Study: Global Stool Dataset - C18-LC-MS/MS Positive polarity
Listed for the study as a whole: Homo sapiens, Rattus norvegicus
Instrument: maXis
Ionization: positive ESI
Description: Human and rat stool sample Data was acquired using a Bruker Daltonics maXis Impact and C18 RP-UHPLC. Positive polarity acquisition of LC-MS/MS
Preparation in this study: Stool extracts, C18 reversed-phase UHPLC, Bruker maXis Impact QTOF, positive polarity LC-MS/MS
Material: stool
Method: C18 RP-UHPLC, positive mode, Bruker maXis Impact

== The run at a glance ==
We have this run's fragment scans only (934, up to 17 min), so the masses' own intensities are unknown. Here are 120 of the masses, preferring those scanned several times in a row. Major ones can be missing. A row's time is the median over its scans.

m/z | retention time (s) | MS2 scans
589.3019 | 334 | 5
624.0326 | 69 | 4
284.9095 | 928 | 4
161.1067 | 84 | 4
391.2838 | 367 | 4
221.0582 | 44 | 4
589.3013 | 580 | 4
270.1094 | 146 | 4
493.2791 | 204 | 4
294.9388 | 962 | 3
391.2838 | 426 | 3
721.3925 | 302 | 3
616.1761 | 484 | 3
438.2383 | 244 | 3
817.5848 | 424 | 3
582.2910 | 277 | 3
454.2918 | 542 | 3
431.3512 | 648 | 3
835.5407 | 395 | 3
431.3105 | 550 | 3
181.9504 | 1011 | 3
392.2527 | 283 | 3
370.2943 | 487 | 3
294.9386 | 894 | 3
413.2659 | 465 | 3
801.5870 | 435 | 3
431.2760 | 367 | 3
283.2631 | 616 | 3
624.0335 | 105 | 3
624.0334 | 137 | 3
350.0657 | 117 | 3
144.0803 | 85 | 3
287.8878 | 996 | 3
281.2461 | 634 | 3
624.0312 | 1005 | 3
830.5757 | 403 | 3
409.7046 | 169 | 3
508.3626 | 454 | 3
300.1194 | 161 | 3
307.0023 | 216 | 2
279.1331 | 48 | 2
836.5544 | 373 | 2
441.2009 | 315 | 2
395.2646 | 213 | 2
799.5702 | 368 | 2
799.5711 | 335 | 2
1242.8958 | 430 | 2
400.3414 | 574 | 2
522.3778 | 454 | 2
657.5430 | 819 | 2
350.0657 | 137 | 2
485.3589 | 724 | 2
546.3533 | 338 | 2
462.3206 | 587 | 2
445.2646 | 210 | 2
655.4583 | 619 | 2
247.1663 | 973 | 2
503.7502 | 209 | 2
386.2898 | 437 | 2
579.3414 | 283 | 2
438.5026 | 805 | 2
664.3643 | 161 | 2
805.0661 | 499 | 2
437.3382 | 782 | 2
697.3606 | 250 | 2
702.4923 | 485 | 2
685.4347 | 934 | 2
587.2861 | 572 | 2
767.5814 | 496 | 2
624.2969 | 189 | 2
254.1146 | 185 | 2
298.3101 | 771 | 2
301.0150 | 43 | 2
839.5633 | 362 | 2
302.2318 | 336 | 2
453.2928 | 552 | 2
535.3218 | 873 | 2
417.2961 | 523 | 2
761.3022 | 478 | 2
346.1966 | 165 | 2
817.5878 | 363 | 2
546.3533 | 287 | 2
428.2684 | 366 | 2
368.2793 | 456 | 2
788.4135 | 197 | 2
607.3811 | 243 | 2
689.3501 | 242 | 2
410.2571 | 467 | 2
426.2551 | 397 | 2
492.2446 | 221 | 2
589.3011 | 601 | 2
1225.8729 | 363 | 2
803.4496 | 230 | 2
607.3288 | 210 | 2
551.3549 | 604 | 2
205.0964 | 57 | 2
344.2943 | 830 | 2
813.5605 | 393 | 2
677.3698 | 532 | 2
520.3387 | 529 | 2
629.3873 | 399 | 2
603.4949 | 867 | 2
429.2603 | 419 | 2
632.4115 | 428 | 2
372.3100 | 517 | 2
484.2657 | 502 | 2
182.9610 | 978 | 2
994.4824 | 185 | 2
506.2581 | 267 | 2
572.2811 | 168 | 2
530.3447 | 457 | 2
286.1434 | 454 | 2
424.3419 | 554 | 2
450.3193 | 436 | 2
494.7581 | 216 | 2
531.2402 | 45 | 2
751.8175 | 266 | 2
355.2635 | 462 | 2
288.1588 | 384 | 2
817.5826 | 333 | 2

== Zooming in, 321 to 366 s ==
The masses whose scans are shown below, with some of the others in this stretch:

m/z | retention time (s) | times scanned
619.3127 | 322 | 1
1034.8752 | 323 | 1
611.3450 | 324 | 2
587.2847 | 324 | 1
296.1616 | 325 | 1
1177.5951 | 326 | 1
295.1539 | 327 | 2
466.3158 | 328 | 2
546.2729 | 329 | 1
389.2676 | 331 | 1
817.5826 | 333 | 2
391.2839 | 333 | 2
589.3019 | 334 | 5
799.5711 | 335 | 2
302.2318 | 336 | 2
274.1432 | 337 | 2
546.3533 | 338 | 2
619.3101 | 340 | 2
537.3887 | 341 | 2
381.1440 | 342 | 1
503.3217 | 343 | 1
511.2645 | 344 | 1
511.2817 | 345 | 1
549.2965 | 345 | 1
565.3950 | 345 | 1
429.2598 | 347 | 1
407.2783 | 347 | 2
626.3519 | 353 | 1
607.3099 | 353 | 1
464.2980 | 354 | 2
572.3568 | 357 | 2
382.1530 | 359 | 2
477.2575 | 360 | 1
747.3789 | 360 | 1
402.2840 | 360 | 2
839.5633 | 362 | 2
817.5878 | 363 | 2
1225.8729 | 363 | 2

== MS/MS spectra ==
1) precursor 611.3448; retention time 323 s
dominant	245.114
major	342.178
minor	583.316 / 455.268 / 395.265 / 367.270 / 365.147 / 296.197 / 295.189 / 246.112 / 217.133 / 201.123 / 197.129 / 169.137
Tentative composition C33H47N4O7+. This scan alone may not settle the call.
Peak assignments: 201.123 = C9H17N2O3+; 217.133 = C13H17N2O+; 245.114 = C10H17N2O5+; 246.112 = C14H16NO3+; 296.197 = C15H26N3O3+; 342.178 = C19H24N3O3+; 365.147 = C21H21N2O4+; 455.268 = C30H35N2O2+

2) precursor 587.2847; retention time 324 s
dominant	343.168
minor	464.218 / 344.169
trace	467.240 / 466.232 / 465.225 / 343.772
Likely formula C33H38N4O6 ([M+H]+, ion C33H39N4O6+). Likely class: Tetrapyrroles and derivatives.
Peak assignments: 343.168 = C24H23O2+; 466.232 = C26H32N3O5+
Ranked candidates for C33H38N4O6 [M+H]+: C=CC1=C(C)C(Cc2[nH]c(C=C3N=C(CC4NC(=O)C(C)=C4C=C)C(C)=C3CCC(=O)O)c(CCC(=O)O)c2C)NC1=O (in silico): 0.13; other: 0.87

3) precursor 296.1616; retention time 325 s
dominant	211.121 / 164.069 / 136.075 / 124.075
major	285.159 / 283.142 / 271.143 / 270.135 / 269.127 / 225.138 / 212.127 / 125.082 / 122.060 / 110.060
Small ions: 110.060 C6H8NO+.

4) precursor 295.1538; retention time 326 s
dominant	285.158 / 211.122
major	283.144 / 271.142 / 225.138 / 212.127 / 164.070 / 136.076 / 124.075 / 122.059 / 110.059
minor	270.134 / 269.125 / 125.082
No confident match or formula.

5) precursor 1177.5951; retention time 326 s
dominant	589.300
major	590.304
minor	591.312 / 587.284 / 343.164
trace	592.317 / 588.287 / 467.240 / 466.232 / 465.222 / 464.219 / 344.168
The ion is C66H81N8O12+. Another ion of the same compound would help confirm this. Much of the strong signal is not assigned to this ion.

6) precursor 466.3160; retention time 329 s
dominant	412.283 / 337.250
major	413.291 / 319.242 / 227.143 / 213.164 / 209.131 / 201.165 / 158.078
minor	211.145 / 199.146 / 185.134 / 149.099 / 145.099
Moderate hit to glycocholic acid, C1(O)CC2CC(O)CCC2(C)C2CC(O)C3(C)C(C(C)CCC(=O)NCC(=O)O)CCC3C12; C26H43NO6 as [M+H]+. The formula is firmer than the structure. (Steroids and steroid derivatives).
Peak assignments: 199.146 = C15H19+; 209.131 = C16H17+; 213.164 = C16H21+; 227.143 = C16H19O+; 319.242 = C24H31+; 337.250 = C24H33O+; 412.283 = C26H38NO3+ (loss of 3 H2O)

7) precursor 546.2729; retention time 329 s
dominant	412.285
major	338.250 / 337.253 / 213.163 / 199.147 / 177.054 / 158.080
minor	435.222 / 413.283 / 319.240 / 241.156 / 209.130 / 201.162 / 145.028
Tentative composition C26H44NO9S+.
Peak assignments: 145.028 = C9H5O2+; 158.080 = C7H12NO3+; 177.054 = C10H9O3+; 199.147 = C15H19+; 201.162 = C15H21+; 209.130 = C16H17+; 213.163 = C16H21+; 241.156 = C17H21O+; 319.240 = C24H31+; 412.285 = C23H42NO3S+; 435.222 = C23H33NO7+•
Ranked candidates: CC(CCC(=O)NCC(=O)O)C1CCC2C3C(OS(=O)(=O)O)CC4CC(O)CCC4(C)C3CC(O)C12C as [M+H]+: 0.21; CC(=O)OC1CC2C(C(OS(=O)(=O)O)CC3CC(=O)CCC32C)C2CCC(C(C)CCC(=O)O)C12C as [M+NH4]+: 0.07; CC(CCC(=O)NCC(=O)O)C1CCC2C3C(O)CC4CC(OS(=O)(=O)O)CCC4(C)C3CC(O)C12C as [M+H]+: 0.05; Cholane glycine derivative, CC(CCC(=O)NCC(=O)O)C1CCC2C3C(O)CC4CC(O)CCC4(C)C3CC(OS(=O)(=O)O)C12C as [M+H]+: 0.04; other: 0.63

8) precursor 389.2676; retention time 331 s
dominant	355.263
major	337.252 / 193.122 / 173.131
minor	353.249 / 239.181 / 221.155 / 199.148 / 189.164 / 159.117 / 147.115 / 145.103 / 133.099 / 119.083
The ion is C24H37O4+.

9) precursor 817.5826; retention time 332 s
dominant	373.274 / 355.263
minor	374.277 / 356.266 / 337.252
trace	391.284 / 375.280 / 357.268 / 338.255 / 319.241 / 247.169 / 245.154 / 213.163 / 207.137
The ion is C48H81O10+. Likely class: Steroids and steroid derivatives.
Peak assignments: 247.169 = C16H23O2+; 337.252 = C24H33O+; 355.263 = C24H35O2+; 373.274 = C24H37O3+; 391.284 = C24H39O4+

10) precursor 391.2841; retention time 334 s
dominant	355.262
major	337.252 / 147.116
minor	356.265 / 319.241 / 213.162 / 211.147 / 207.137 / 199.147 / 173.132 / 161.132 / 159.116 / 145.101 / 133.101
[M+H-H2O]+ of cholic acid (C24H40O5); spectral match. C1C2C(C(O)CC3CC(O)CCC32C)C2CCC(C(C)CCC(=O)O)C2(C)C1O The isomer Muricholic acid (CC(CCC(=O)O)C1CCC2C3C(O)C(O)C4CC(O)CCC4(C)C3CCC12C) fits about as well. Class: Lipids and lipid-like molecules / Steroids and steroid derivatives.
Peak assignments: 133.101 = C10H13+; 145.101 = C11H13+; 147.116 = C11H15+; 159.116 = C12H15+; 161.132 = C12H17+; 173.132 = C13H17+; 199.147 = C15H19+; 207.137 = C13H19O2+; 211.147 = C16H19+; 213.162 = C16H21+; 319.241 = C24H31+; 337.252 = C24H33O+ (loss of 3 H2O); 355.262 = C24H35O2+ (loss of 2 H2O)

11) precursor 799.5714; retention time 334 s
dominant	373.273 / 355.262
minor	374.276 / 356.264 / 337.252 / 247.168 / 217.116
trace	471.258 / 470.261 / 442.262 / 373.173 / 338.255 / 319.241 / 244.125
The ion is C48H79O9+. Another ion of the same compound would help confirm this.
Peak assignments: 247.168 = C16H23O2+; 319.241 = C24H31+; 337.252 = C24H33O+; 355.262 = C24H35O2+; 373.273 = C24H37O3+; 471.258 = C24H39O9+

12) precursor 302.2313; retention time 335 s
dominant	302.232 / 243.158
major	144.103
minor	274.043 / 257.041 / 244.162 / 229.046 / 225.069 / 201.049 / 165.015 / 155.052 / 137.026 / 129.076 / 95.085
Tentative composition C16H32NO4+. Much of the strong signal is not assigned to this ion.

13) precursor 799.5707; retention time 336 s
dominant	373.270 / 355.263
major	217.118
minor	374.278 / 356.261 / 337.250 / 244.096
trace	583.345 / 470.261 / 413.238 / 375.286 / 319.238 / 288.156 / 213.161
The ion is C48H79O9+. Another ion of the same compound would help confirm this.
Peak assignments: 213.161 = C16H21+; 337.250 = C24H33O+; 355.263 = C24H35O2+; 373.270 = C24H37O3+; 374.278 = C24H38O3+•; 375.286 = C24H39O3+

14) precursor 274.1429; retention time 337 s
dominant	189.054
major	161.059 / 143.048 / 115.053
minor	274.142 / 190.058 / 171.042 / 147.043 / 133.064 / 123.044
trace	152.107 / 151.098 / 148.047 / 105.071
The ion is C16H20NO3+.
Peak assignments: 115.053 = C9H7+; 123.044 = C7H7O2+; 133.064 = C9H9O+; 143.048 = C10H7O+; 147.043 = C9H7O2+; 152.107 = C9H14NO+; 161.059 = C10H9O2+; 171.042 = C11H7O2+; 189.054 = C11H9O3+ (loss of C5H11N); 274.142 = C16H20NO3+ (precursor)

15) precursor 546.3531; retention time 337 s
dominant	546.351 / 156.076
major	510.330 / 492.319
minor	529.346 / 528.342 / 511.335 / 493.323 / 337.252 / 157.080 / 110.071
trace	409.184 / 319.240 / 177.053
Level 3: C30H47N3O6 | [M+H]+ | His-CA or isomer | CC(CCC(=O)NC(Cc1c[nH]cn1)C(=O)O)C1CCC2C3C(O)CC4CC(O)CCC4(C)C3CC(O)C12C.
Peak assignments: 110.071 = C5H8N3+; 156.076 = C6H10N3O2+; 319.240 = C24H31+; 337.252 = C24H33O+; 492.319 = C30H42N3O3+ (loss of 3 H2O); 510.330 = C30H44N3O4+ (loss of 2 H2O); 528.342 = C30H46N3O5+ (loss of H2O); 546.351 = C30H48N3O6+ (precursor)

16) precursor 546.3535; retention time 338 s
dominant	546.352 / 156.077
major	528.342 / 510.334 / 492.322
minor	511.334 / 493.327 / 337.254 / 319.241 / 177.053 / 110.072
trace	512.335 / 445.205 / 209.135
[M+H]+ of C30H47N3O6. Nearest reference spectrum His-CA, CC(CCC(=O)NC(Cc1c[nH]cn1)C(=O)O)C1CCC2C3C(O)CC4CC(O)CCC4(C)C3CC(O)C12C; the fit is partial, so an isomer is as likely.
Peak assignments: 110.072 = C5H8N3+; 156.077 = C6H10N3O2+; 319.241 = C24H31+; 337.254 = C24H33O+; 492.322 = C30H42N3O3+ (loss of 3 H2O); 510.334 = C30H44N3O4+ (loss of 2 H2O); 528.342 = C30H46N3O5+ (loss of H2O); 546.352 = C30H48N3O6+ (precursor)

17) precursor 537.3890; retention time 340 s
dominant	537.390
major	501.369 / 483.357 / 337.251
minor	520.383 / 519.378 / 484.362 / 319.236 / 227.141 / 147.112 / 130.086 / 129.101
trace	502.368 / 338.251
Level 3: C30H52N2O6 | [M+H]+ | Lys-CA or isomer | C1(C(C)CCC(=O)NC(CCCCN)C(=O)O)CCC2C3C(O)CC4CC(O)CCC4(C)C3CC(O)C12C.
Peak assignments: 129.101 = C6H13N2O+; 130.086 = C6H12NO2+; 147.112 = C6H15N2O2+; 227.141 = C16H19O+; 319.236 = C19H31N2O2+; 338.251 = C16H36NO6+; 483.357 = C30H47N2O3+ (loss of 3 H2O); 501.369 = C30H49N2O4+ (loss of 2 H2O); 519.378 = C30H51N2O5+ (loss of H2O); 537.390 = C30H53N2O6+ (precursor)

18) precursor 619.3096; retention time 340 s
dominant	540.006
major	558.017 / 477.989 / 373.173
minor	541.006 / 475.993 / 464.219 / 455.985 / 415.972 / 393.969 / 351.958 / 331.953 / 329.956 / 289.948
Likely formula C34H42N4O7 ([M+H]+, ion C34H43N4O7+). Much of the strong signal is not assigned to this ion.

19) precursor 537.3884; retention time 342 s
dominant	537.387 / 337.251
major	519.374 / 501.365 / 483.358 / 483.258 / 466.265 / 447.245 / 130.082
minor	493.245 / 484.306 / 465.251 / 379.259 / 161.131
The ion is C30H53N2O6+.

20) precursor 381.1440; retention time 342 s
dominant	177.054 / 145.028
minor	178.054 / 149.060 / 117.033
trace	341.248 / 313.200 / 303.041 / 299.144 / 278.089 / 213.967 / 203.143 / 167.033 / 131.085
Tentatively COc1cc(C=CC(=O)NC(Cc2c[nH]c3ccccc23)C(=O)O)ccc1O or a related isomer (C21H20N2O5, [M+H]+).
Peak assignments: 117.033 = C8H5O+; 131.085 = C10H11+; 145.028 = C9H5O2+; 149.060 = C9H9O2+; 167.033 = C8H7O4+; 177.054 = C10H9O3+
Ranked candidates for C21H20N2O5 [M+H]+: COc1cc(C=CC(=O)NC(Cc2c[nH]c3ccccc23)C(=O)O)ccc1O: 0.27; COc1cc(C=CC(=O)OC(=O)C(N)Cc2c[nH]c3ccccc23)ccc1O (in silico): 0.04; other: 0.69

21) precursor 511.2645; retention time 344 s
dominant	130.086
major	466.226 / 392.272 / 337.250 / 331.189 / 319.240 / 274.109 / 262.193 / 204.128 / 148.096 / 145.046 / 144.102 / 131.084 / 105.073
Small ions: 148.096 C6H14NO3+, 130.086 C6H12NO2+.

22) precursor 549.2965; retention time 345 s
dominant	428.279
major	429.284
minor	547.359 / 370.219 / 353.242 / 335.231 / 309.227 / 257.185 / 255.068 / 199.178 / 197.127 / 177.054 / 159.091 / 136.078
Small ions: 159.091 C10H11N2+.

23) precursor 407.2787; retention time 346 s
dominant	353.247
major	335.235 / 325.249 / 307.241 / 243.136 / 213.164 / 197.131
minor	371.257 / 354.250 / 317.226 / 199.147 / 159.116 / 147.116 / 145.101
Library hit: 3-alpha-7-beta-12-keto; C24H38O5; [M+H]+; C(CC(=O)O)C(C)C1CCC2C3C(O)CC4CC(O)CCC4(C)C3CC(=O)C12C.
Peak assignments: 145.101 = C11H13+; 147.116 = C11H15+; 159.116 = C12H15+; 197.131 = C15H17+; 199.147 = C15H19+; 213.164 = C16H21+; 307.241 = C23H31+; 317.226 = C24H29+; 325.249 = C23H33O+; 335.235 = C24H31O+; 353.247 = C24H33O2+ (loss of 3 H2O); 371.257 = C24H35O3+ (loss of 2 H2O)

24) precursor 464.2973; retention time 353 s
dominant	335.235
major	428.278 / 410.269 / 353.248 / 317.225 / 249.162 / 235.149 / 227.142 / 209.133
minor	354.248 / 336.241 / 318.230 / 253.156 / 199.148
Likely formula C26H41NO6 ([M+H]+, ion C26H42NO6+).
Peak assignments: 199.148 = C15H19+; 227.142 = C16H19O+; 235.149 = C18H19+; 249.162 = C19H21+; 253.156 = C18H21O+; 317.225 = C24H29+; 335.235 = C24H31O+; 336.241 = C24H32O+•; 353.248 = C24H33O2+; 410.269 = C26H36NO3+ (loss of 3 H2O); 428.278 = C26H38NO4+ (loss of 2 H2O)
Ranked candidates for C26H41NO6 [M+H]+: 7-oxo-glycodeoxycholate, CC(CCC(=O)NCC(=O)O)C1CCC2C3C(=O)CC4CC(O)CCC4(C)C3CC(O)C12C: 0.49; other: 0.51

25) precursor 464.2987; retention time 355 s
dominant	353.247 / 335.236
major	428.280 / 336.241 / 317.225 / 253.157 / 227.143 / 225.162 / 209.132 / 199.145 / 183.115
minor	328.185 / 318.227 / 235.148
Likely formula C26H41NO6 ([M+H]+, ion C26H42NO6+). Likely class: Steroids and steroid derivatives.
Peak assignments: 183.115 = C14H15+; 209.132 = C16H17+; 225.162 = C17H21+; 227.143 = C16H19O+; 235.148 = C18H19+; 253.157 = C18H21O+; 317.225 = C24H29+; 328.185 = C17H28O6+•; 335.236 = C24H31O+; 353.247 = C24H33O2+; 428.280 = C26H38NO4+ (loss of 2 H2O)
Ranked candidates for C26H41NO6 [M+H]+: 7-oxo-glycodeoxycholate, CC(CCC(=O)NCC(=O)O)C1CCC2C3C(=O)CC4CC(O)CCC4(C)C3CC(O)C12C: 0.50; other: 0.50

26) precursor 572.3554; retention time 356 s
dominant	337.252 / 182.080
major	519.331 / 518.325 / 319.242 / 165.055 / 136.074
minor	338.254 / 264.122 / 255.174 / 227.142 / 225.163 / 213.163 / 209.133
[M+H]+, C33H49NO7, C1CC2(C)C(CC1O)CC(O)C1C2CC(O)C2(C)C(C(C)CCC(=O)NC(Cc3ccc(O)cc3)C(=O)O)CCC12, Tyr-CA [level 2].
Peak assignments: 136.074 = C8H10NO+ tyrosine immonium; 165.055 = C9H9O3+ (*C(Cc1ccc(O)cc1)C(=O)O); 182.080 = C9H12NO3+ (*NC(Cc1ccc(O)cc1)C(=O)O); 209.133 = C16H17+; 213.163 = C16H21+; 225.163 = C17H21+; 227.142 = C16H19O+; 255.174 = C18H23O+; 264.122 = C14H18NO4+ (*C(C)CCC(=O)NC(Cc1ccc(O)cc1)C(=O)O); 319.242 = C24H31+; 337.252 = C24H33O+; 518.325 = C33H44NO4+ (loss of 3 H2O); 519.331 = C30H47O7+ (loss of C3H3N)

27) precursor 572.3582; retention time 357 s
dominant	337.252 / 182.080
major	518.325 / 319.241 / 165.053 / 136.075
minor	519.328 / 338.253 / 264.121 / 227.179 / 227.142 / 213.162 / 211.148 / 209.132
C33H49NO7, seen as [M+H]+. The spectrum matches Tyr-CA, CC(CCC(=O)NC(Cc1ccc(O)cc1)C(=O)O)C1CCC2C3C(O)CC4CC(O)CCC4(C)C3CC(O)C12C (MSI level 2).
Peak assignments: 136.075 = C8H10NO+ tyrosine immonium; 165.053 = C9H9O3+ (*C(Cc1ccc(O)cc1)C(=O)O); 182.080 = C9H12NO3+ (*NC(Cc1ccc(O)cc1)C(=O)O); 209.132 = C16H17+; 211.148 = C16H19+; 213.162 = C16H21+; 227.142 = C16H19O+; 227.179 = C17H23+; 264.121 = C14H18NO4+ (*C(C)CCC(=O)NC(Cc1ccc(O)cc1)C(=O)O); 319.241 = C24H31+; 337.252 = C24H33O+; 518.325 = C33H44NO4+ (loss of 3 H2O)

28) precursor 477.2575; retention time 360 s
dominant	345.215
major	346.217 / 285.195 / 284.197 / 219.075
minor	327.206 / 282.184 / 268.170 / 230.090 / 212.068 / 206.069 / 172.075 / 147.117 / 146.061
Candidate ion formulas, none certain: C25H37N2O7+ 0.08. Mass differences fit C5H8O4 to 345.215. Small ions: 147.117 C11H15+.

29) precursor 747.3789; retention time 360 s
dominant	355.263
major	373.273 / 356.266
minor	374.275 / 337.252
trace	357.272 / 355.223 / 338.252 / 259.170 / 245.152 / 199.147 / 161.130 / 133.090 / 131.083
The ion is C36H59O16+.
Peak assignments: 245.152 = C16H21O2+; 259.170 = C17H23O2+; 337.252 = C24H33O+; 355.223 = C23H31O3+; 355.263 = C24H35O2+; 373.273 = C24H37O3+

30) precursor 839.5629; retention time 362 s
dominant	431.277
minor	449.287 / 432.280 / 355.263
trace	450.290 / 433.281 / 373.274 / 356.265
The ion is C48H80NaO10+. Likely class: Steroids and steroid derivatives.
Peak assignments: 355.263 = C24H35O2+; 373.274 = C24H37O3+

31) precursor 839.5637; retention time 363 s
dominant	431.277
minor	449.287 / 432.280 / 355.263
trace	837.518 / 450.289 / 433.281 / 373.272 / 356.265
The ion is C48H80NaO10+. Likely class: Steroids and steroid derivatives.
Peak assignments: 355.263 = C24H35O2+

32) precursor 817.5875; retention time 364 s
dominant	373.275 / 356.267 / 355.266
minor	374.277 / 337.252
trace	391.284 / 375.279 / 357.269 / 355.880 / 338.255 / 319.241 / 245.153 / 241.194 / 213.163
The ion is C48H81O10+. Likely class: Steroids and steroid derivatives.
Peak assignments: 213.163 = C16H21+; 241.194 = C18H25+; 319.241 = C24H31+; 337.252 = C24H33O+; 356.267 = C24H36O2+•; 373.275 = C24H37O3+; 391.284 = C24H39O4+

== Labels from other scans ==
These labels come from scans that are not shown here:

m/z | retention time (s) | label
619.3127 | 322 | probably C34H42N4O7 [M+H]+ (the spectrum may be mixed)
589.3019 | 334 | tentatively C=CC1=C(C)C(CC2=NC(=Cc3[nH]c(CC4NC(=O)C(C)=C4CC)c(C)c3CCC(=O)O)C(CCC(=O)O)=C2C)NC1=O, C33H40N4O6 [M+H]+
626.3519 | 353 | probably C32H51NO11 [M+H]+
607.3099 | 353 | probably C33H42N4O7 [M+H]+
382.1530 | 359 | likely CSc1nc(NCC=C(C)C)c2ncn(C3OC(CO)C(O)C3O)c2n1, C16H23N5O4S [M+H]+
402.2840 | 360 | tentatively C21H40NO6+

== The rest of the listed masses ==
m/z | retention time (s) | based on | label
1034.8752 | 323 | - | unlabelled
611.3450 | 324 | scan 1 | tentatively C33H47N4O7+
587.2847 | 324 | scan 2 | probably C33H38N4O6 [M+H]+
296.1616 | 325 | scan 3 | unlabelled
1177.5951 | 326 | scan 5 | probably C66H81N8O12+ (the spectrum may be mixed)
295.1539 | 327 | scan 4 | unlabelled
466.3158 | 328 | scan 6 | tentatively glycocholic acid or an isomer, C26H43NO6 [M+H]+
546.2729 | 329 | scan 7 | tentatively C26H44NO9S+
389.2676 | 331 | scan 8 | probably C24H37O4+
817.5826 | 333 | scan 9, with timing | probably [2M+H]+ of the molecule that gives 391.2839 (putatively cholic acid or an isomer)
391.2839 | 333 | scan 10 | putatively cholic acid or an isomer, C24H40O5 [M+H-H2O]+
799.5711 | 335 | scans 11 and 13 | probably C48H79O9+
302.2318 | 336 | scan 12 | tentatively C16H32NO4+ (the spectrum may be mixed)
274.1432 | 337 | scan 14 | C16H20NO3+
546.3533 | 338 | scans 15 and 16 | tentatively His-CA or an isomer, C30H47N3O6 [M+H]+
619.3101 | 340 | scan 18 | probably C34H42N4O7 [M+H]+ (the spectrum may be mixed)
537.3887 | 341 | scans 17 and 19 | tentatively Lys-CA or an isomer, C30H52N2O6 [M+H]+
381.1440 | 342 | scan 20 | tentatively COc1cc(C=CC(=O)NC(Cc2c[nH]c3ccccc23)C(=O)O)ccc1O or an isomer, C21H20N2O5 [M+H]+
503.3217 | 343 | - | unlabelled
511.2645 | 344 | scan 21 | unlabelled
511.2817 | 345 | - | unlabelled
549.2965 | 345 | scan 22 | unlabelled
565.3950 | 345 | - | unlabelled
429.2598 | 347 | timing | probably [M+Na]+ of the molecule that gives 407.2783 (putatively 3-alpha-7-beta-12-keto)
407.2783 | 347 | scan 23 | putatively 3-alpha-7-beta-12-keto, C24H38O5 [M+H]+
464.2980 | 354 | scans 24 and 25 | probably C26H41NO6 [M+H]+
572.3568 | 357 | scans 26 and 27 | putatively Tyr-CA, C33H49NO7 [M+H]+
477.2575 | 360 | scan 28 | unlabelled
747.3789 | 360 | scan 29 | C36H59O16+
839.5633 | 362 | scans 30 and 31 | C48H80NaO10+
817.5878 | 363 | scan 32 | C48H81O10+
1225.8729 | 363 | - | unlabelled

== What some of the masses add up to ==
- At 333 s, 2 masses probably come from one molecule, putatively cholic acid or an isomer (C24H40O5): 391.2839 [M+H-H2O]+ and 817.5826 [2M+H]+.
- At 347 s, 2 masses probably come from one molecule, putatively 3-alpha-7-beta-12-keto (C24H38O5): 407.2783 [M+H]+ and 429.2598 [M+Na]+.